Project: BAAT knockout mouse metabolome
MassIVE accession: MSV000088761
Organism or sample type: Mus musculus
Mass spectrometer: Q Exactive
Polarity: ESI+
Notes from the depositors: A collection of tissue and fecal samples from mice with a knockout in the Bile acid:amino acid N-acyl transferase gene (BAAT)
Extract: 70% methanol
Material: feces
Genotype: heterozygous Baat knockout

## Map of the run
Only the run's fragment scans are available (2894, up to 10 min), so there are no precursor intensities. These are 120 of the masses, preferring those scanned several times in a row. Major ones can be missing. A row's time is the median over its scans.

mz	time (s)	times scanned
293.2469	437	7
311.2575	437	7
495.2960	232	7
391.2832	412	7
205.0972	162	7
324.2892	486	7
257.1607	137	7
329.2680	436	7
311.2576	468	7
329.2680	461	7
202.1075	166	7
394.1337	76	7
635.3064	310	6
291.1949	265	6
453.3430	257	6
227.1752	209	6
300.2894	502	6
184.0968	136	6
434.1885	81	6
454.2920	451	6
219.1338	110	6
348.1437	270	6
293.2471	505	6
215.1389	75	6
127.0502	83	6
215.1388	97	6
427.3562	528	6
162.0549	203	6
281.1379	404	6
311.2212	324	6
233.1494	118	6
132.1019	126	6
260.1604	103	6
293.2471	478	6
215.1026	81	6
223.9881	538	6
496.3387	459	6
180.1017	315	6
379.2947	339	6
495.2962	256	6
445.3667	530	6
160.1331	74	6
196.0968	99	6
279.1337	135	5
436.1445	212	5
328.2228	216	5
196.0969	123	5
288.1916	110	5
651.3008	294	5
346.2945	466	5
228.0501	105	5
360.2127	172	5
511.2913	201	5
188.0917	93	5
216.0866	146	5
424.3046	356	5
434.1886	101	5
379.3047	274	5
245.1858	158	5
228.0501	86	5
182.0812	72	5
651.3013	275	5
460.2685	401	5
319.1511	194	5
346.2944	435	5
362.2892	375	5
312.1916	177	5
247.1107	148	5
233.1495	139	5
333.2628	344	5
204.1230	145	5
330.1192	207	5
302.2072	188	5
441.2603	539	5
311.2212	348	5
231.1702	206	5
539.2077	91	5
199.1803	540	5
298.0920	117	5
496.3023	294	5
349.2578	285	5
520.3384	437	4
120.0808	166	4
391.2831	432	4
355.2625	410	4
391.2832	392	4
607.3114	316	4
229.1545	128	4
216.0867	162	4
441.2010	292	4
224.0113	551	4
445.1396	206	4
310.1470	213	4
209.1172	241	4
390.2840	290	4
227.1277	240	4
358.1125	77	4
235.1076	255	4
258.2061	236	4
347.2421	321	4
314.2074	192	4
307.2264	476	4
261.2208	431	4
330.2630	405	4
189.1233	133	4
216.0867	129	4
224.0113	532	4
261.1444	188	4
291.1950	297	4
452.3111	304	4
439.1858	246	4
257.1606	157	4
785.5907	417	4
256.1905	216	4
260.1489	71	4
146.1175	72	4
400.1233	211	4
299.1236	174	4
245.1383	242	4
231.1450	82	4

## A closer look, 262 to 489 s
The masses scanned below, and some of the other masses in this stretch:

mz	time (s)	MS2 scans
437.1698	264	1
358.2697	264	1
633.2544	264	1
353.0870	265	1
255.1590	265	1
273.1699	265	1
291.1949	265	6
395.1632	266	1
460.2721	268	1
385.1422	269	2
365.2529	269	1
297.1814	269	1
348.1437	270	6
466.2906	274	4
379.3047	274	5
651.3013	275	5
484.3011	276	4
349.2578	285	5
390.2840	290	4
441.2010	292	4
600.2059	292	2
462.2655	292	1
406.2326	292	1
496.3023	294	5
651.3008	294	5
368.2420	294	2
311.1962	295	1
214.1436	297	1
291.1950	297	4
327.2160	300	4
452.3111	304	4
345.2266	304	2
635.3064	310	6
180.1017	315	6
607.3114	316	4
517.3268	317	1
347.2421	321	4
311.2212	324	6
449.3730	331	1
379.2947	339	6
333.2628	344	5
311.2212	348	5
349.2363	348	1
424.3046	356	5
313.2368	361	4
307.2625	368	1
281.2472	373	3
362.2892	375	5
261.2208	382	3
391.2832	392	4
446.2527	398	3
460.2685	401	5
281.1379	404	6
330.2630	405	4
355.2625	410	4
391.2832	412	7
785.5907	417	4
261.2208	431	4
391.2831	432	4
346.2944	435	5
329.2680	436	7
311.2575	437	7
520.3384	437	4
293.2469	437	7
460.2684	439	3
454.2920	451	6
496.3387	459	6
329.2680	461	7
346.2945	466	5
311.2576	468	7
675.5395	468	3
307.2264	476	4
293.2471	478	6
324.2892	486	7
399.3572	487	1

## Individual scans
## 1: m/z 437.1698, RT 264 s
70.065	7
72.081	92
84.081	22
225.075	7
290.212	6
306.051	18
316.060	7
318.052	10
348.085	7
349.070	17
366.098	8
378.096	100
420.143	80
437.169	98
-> Mass differences fit NH3 to 420.143, C3H9N to 378.096. Likely formula C24H24N2O6 ([M+H]+, ion C24H25N2O6+).

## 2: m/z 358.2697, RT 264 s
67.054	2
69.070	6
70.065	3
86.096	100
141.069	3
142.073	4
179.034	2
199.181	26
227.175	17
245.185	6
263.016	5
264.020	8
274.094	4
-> Likely formula C18H35N3O4 ([M+H]+, ion C18H36N3O4+).
Possible structures for C18H35N3O4 [M+H]+ (probability):
  Ile-Ile-Ile, CCC(C)C(N)C(=O)NC(C(=O)NC(C(=O)O)C(C)CC)C(C)CC 9%
  Leu-leu-leu, CC(C)CC(N)C(=O)NC(CC(C)C)C(=O)NC(CC(C)C)C(=O)O 8%
  Ile-Leu-Ile, CCC(C)C(N)C(=O)NC(CC(C)C)C(=O)NC(C(=O)O)C(C)CC 4%
  Ile-Ile-Leu, CCC(C)C(N)C(=O)NC(C(=O)NC(CC(C)C)C(=O)O)C(C)CC 3%
  none of these 76%

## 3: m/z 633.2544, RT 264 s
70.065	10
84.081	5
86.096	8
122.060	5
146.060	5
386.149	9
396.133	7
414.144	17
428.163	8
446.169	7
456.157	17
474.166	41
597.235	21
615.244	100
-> Mass differences fit H2O to 615.244, 2 H2O to 597.235. Likely formula C33H36N4O9 ([M+H]+, ion C33H37N4O9+).

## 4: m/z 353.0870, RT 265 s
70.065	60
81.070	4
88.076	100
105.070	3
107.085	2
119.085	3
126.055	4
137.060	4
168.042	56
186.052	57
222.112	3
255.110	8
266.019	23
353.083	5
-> Reads as metal adduct ion.

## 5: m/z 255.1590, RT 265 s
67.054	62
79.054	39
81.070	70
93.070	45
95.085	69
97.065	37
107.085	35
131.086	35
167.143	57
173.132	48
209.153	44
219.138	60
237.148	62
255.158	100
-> Mass differences fit H2O to 237.148, 2 H2O to 219.138, CH2O2 to 209.153. Fragments with one fitting formula: 167.143 C11H19O+, 95.085 C7H11+, 93.070 C7H9+, 81.070 C6H9+, 67.054 C5H7+.

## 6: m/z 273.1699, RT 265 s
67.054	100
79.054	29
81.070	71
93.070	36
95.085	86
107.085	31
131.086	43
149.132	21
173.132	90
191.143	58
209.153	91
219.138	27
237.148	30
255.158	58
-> Mass differences fit 2 H2O to 237.148, 3 H2O to 219.138, CH2O2 + H2O to 209.153. Fragments with one fitting formula: 107.085 C8H11+, 95.085 C7H11+, 93.070 C7H9+, 81.070 C6H9+, 67.054 C5H7+.

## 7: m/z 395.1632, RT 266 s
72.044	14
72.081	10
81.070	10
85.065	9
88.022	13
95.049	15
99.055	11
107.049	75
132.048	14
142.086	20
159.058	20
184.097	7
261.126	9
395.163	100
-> Best ion formula, uncertain: C19H27N2O5S+.
Possible structures for C19H28N2O6S [M+H-H2O]+ (probability):
  CC(C)(CO)C(O)C(=O)NCCC(=O)NCCSC(=O)Cc1ccc(O)cc1 (in silico) 18%
  none of these 82%

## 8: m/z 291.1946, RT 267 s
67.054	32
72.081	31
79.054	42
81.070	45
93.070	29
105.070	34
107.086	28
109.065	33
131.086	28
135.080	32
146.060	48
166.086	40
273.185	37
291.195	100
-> Mass differences fit H2O to 273.185. Fragments with one fitting formula: 109.065 C7H9O+, 105.070 C8H9+, 81.070 C6H9+, 79.054 C6H7+, 67.054 C5H7+.

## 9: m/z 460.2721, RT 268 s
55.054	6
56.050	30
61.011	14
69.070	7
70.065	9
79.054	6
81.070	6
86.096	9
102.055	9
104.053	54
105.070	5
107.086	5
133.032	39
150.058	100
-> Best ion formula, uncertain: C23H42NO6S+. Class: Carboxylic acids and derivatives.

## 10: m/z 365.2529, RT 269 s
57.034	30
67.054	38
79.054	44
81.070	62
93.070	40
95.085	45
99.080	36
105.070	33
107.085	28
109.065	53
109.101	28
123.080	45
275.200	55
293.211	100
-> Fragments with one fitting formula: 123.080 C8H11O+, 109.065 C7H9O+, 95.085 C7H11+, 81.070 C6H9+, 79.054 C6H7+.

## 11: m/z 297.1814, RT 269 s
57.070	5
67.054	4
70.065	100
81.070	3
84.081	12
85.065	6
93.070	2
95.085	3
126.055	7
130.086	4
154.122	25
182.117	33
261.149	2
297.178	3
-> Best ion formula, uncertain: C15H25N2O4+.

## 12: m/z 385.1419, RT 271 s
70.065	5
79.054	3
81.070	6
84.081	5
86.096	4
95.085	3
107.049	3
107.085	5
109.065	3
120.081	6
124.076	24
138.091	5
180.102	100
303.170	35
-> Fragments with one fitting formula: 138.091 C8H12NO+, 124.076 C7H10NO+, 120.081 C8H10N+, 81.070 C6H9+, 70.065 C4H8N+. Formula candidates: C17H25N2O6S+, score 0.55. Top candidate: [M+H]+ of C17H24N2O6S.

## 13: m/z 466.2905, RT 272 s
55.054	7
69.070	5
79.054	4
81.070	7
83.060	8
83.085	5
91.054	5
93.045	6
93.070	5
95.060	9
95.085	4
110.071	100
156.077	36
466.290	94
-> Best ion formula, uncertain: C24H40N3O6+. Class: Carboxylic acids and derivatives.

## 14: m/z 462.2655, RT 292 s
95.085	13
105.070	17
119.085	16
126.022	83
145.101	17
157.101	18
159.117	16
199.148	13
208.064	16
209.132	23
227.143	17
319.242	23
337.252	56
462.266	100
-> Level 3: related to the [M+H-2H2O]+ ion of Taurocholic acid, CC(CCC(=O)NCCS(=O)(=O)O)C1CCC2C3C(O)CC4CC(O)CCC4(C)C3CC(O)C12C, with -H2O (-18.0106 Da). Ion formula C26H40NO4S+. The scaffold is a hypothesis.

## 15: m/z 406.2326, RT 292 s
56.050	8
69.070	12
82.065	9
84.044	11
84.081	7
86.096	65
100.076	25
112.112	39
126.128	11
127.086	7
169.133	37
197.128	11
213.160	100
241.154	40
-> Likely formula C21H31N3O5 ([M+H]+, ion C21H32N3O5+).

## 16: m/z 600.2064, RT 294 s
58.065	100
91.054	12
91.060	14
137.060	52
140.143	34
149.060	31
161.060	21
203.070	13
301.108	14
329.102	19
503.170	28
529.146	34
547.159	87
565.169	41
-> The ion is C30H34NO12+.

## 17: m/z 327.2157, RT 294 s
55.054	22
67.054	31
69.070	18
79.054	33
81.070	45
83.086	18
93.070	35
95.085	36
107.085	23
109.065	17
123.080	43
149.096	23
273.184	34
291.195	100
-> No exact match. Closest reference: FA 18:2;O3 ([M+H-H2O]+ 311.2217), shifted by +15.9949 (+O). Ion formula C18H31O5+. Most simply an extra oxygen (hydroxylated or oxidized form), position undetermined. Treat the relationship as a lead only.

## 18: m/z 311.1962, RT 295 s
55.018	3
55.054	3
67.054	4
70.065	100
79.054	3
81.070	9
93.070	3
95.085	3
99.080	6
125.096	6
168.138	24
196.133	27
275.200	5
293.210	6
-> Likely formula C16H26N2O4 ([M+H]+, ion C16H27N2O4+). Class: Carboxylic acids and derivatives.
Possible structures for C16H26N2O4 [M+H]+ (probability):
  CCCCCC(=O)N1CCCC1C(=O)N1CCCC1C(=O)O (in silico) 16%
  none of these 84%

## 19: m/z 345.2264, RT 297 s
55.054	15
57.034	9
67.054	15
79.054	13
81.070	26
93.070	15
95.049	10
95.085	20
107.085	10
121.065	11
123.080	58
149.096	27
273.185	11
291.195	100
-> Likely formula C18H32O6 ([M+H]+, ion C18H33O6+).
Possible structures for C18H32O6 [M+H]+ (probability):
  delta14-10-PhytoF, CCC(O)C=CC1OC(C(O)CCCCCCCC(=O)O)CC1O 7%
  FA 18:2+4O, CCC(O)C1CC(O)C(C=CC(O)CCCCCCCC(=O)O)O1 6%
  delta10-13-PhytoF, CCC1OC(C(O)C=CC(O)CCCCCCCC(=O)O)CC1O 4%
  delta14-9-PhytoF, CCC(O)C=CC(O)C1CC(O)C(CCCCCCCC(=O)O)O1 4%
  none of these 79%

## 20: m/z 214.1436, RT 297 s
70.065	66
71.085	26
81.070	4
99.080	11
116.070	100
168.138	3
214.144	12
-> Likely formula C11H19NO3 ([M+H]+, ion C11H20NO3+). Class: Carboxylic acids and derivatives.
Possible structures for C11H19NO3 [M+H]+ (probability):
  1-(4-methylpentanoyl)pyrrolidine-2-carboxylic acid, CC(C)CCC(=O)N1CCCC1C(=O)O (in silico) 11%
  1-hexanoylpyrrolidine-2-carboxylic acid, CCCCCC(=O)N1CCCC1C(=O)O 8%
  none of these 81%

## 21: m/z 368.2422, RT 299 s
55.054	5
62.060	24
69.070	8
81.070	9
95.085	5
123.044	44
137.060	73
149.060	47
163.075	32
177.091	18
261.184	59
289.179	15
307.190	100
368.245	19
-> The ion is C20H34NO5+. Another ion of the same compound would help confirm this.

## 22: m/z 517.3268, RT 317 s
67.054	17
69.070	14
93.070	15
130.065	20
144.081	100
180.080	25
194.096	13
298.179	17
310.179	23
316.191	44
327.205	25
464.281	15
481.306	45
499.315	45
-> Level 4: C29H45N2O6+.

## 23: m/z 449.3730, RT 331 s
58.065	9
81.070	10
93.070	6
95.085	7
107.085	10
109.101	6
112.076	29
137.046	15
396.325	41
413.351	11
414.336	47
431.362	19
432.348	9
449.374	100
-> Likely formula C27H48N2O3 ([M+H]+, ion C27H49N2O3+). Class: Steroids and steroid derivatives.
Possible structures for C27H48N2O3 [M+H]+ (probability):
  CC(CCC(=O)NCCCN)C1CCC2C3CCC4CC(O)CCC4(C)C3CC(O)C12C (in silico) 8%
  CC(CCC(=O)NCCCN)C1CCC2C3C(O)CC4CCCCC4(C)C3CC(O)C12C (in silico) 6%
  none of these 86%

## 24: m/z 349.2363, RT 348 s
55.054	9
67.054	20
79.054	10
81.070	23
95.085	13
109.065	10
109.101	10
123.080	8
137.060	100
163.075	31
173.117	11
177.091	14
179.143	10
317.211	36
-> Best ion formula, uncertain: C21H33O4+.

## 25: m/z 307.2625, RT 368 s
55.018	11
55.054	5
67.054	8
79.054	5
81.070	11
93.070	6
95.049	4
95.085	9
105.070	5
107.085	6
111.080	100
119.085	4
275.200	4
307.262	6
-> The ion is C20H35O2+.

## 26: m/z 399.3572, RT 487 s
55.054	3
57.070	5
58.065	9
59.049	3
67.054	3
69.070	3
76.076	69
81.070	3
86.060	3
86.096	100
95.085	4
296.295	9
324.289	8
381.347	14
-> Likely formula C23H46N2O3 ([M+H]+, ion C23H47N2O3+). Class: Carboxylic acids and derivatives.

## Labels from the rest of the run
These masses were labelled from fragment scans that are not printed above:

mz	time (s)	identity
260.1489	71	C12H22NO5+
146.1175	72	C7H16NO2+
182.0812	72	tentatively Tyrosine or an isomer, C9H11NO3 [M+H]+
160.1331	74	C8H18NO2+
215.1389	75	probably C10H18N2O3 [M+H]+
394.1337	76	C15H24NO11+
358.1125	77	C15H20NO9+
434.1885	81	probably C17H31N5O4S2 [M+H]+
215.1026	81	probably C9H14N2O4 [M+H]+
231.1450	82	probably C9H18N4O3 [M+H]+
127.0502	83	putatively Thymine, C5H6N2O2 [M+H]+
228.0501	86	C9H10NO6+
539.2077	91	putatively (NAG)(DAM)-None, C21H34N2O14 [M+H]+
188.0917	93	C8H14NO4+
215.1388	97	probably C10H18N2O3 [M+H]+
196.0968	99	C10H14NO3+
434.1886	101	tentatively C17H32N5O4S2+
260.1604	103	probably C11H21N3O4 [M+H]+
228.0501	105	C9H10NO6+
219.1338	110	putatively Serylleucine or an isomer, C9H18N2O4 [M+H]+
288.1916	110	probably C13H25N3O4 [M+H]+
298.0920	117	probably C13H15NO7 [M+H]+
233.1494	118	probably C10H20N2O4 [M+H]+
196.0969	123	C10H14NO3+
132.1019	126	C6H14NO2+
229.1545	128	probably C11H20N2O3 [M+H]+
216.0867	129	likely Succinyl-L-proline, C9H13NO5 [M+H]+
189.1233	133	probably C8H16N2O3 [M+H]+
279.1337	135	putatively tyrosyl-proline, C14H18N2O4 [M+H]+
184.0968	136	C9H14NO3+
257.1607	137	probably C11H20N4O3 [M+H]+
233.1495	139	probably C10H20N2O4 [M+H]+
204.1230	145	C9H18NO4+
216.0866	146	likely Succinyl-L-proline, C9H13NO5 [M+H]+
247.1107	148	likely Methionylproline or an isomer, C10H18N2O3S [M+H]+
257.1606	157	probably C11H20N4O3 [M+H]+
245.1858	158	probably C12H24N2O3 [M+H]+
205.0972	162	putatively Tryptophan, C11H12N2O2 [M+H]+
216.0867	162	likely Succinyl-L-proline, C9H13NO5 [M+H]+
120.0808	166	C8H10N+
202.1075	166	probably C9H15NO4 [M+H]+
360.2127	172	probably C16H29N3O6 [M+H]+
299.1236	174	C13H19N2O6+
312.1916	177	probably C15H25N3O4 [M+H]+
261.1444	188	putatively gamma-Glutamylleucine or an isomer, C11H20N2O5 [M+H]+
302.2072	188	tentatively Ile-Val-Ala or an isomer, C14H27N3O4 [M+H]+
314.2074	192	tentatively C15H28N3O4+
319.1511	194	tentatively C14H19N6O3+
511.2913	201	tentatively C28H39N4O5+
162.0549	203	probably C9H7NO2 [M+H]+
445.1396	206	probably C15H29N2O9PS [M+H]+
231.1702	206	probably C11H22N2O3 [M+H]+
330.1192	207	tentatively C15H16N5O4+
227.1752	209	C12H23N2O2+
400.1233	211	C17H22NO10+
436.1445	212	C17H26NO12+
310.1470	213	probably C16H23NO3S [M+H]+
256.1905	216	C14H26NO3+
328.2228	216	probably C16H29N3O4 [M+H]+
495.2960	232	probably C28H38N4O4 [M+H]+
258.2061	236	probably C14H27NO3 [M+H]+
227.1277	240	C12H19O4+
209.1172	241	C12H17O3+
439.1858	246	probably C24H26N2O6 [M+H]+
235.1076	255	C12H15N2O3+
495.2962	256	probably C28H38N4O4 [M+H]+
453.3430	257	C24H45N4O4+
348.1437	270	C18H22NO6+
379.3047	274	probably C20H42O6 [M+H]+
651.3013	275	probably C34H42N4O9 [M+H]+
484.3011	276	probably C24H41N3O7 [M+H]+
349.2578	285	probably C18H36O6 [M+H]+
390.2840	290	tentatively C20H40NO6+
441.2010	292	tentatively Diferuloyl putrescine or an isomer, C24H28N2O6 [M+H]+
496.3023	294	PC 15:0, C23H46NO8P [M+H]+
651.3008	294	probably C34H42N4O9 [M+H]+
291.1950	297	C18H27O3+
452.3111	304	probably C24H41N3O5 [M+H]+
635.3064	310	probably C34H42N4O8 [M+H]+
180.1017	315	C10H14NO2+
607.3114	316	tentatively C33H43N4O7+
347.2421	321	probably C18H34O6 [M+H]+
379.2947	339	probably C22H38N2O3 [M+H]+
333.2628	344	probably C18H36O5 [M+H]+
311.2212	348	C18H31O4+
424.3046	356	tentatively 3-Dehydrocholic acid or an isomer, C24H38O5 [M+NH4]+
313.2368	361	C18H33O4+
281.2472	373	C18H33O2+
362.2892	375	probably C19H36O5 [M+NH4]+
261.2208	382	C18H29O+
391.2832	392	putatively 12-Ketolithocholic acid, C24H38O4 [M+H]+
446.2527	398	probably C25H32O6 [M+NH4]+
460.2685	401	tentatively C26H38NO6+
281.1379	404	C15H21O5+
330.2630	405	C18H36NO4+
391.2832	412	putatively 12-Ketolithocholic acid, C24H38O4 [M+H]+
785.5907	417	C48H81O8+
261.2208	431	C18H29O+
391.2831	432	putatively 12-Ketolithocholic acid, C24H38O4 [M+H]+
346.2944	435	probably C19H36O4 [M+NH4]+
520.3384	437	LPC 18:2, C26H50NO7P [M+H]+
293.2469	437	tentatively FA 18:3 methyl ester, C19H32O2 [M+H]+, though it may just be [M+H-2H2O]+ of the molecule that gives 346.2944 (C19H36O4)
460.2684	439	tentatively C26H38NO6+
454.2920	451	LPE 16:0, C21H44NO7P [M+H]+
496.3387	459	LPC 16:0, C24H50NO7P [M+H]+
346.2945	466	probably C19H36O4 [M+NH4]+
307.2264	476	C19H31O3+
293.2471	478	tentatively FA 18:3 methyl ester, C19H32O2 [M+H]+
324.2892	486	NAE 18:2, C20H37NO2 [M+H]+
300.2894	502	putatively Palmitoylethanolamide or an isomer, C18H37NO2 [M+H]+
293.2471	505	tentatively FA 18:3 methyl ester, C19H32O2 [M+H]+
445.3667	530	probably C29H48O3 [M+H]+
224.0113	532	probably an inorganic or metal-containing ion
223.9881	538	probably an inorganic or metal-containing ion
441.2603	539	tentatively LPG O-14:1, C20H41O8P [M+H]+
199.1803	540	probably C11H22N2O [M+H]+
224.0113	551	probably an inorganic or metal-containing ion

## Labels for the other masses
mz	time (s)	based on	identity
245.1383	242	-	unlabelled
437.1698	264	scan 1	probably C24H24N2O6 [M+H]+
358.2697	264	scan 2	probably C18H35N3O4 [M+H]+
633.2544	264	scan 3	probably C33H36N4O9 [M+H]+
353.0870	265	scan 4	probably a metal adduct ion
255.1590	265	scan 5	unlabelled
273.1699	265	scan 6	unlabelled
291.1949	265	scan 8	unlabelled
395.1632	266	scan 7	tentatively C19H27N2O5S+
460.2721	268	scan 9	tentatively C23H42NO6S+
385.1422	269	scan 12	unlabelled
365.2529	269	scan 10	unlabelled
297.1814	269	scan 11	tentatively C15H25N2O4+
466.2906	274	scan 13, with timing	probably [M+H-H2O]+ of the molecule that gives 484.3011 (C24H41N3O7)
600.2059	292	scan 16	C30H34NO12+
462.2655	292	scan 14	C26H40NO4S+
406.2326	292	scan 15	probably C21H31N3O5 [M+H]+
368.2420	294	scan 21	probably C20H34NO5+
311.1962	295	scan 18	probably C16H26N2O4 [M+H]+
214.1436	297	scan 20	probably C11H19NO3 [M+H]+
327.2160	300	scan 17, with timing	probably [M+H-H2O]+ of the molecule that gives 345.2266 (C18H32O6)
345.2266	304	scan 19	probably C18H32O6 [M+H]+
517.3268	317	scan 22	C29H45N2O6+
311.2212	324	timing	probably [M+H-2H2O]+ of the molecule that gives 347.2421 (C18H34O6)
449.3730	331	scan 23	probably C27H48N2O3 [M+H]+
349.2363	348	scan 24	tentatively C21H33O4+
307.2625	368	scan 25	C20H35O2+
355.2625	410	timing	probably [M+H-2H2O]+ of the molecule that gives 391.2832 (putatively 12-Ketolithocholic acid)
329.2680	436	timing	probably [M+H]+ of the molecule that gives 346.2944 (C19H36O4)
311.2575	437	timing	probably [M+H-H2O]+ of the molecule that gives 346.2944 (C19H36O4)
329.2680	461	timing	probably [M+H]+ of the molecule that gives 346.2945 (C19H36O4)
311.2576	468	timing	probably [M+H-H2O]+ of the molecule that gives 346.2945 (C19H36O4)
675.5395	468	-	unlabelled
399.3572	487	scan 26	probably C23H46N2O3 [M+H]+
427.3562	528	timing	probably [M+H-H2O]+ of the molecule that gives 445.3667 (C29H48O3)

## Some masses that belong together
- At 276 s, 2 masses probably come from one molecule, C24H41N3O7: 484.3011 [M+H]+ and 466.2906 [M+H-H2O]+.
- At 304 s, 2 masses probably come from one molecule, C18H32O6: 345.2266 [M+H]+ and 327.2160 [M+H-H2O]+.
- At 321 s, 2 masses probably come from one molecule, C18H34O6: 347.2421 [M+H]+ and 311.2212 [M+H-2H2O]+.
- At 412 s, 2 masses probably come from one molecule, putatively 12-Ketolithocholic acid (C24H38O4): 391.2832 [M+H]+ and 355.2625 [M+H-2H2O]+.
- At 435 s, 3 masses probably come from one molecule, C19H36O4: 346.2944 [M+NH4]+, 329.2680 [M+H]+ and 311.2575 [M+H-H2O]+.
- At 466 s, 3 masses probably come from one molecule, C19H36O4: 346.2945 [M+NH4]+, 329.2680 [M+H]+ and 311.2576 [M+H-H2O]+.
- At 530 s, 2 masses probably come from one molecule, C29H48O3: 445.3667 [M+H]+ and 427.3562 [M+H-H2O]+.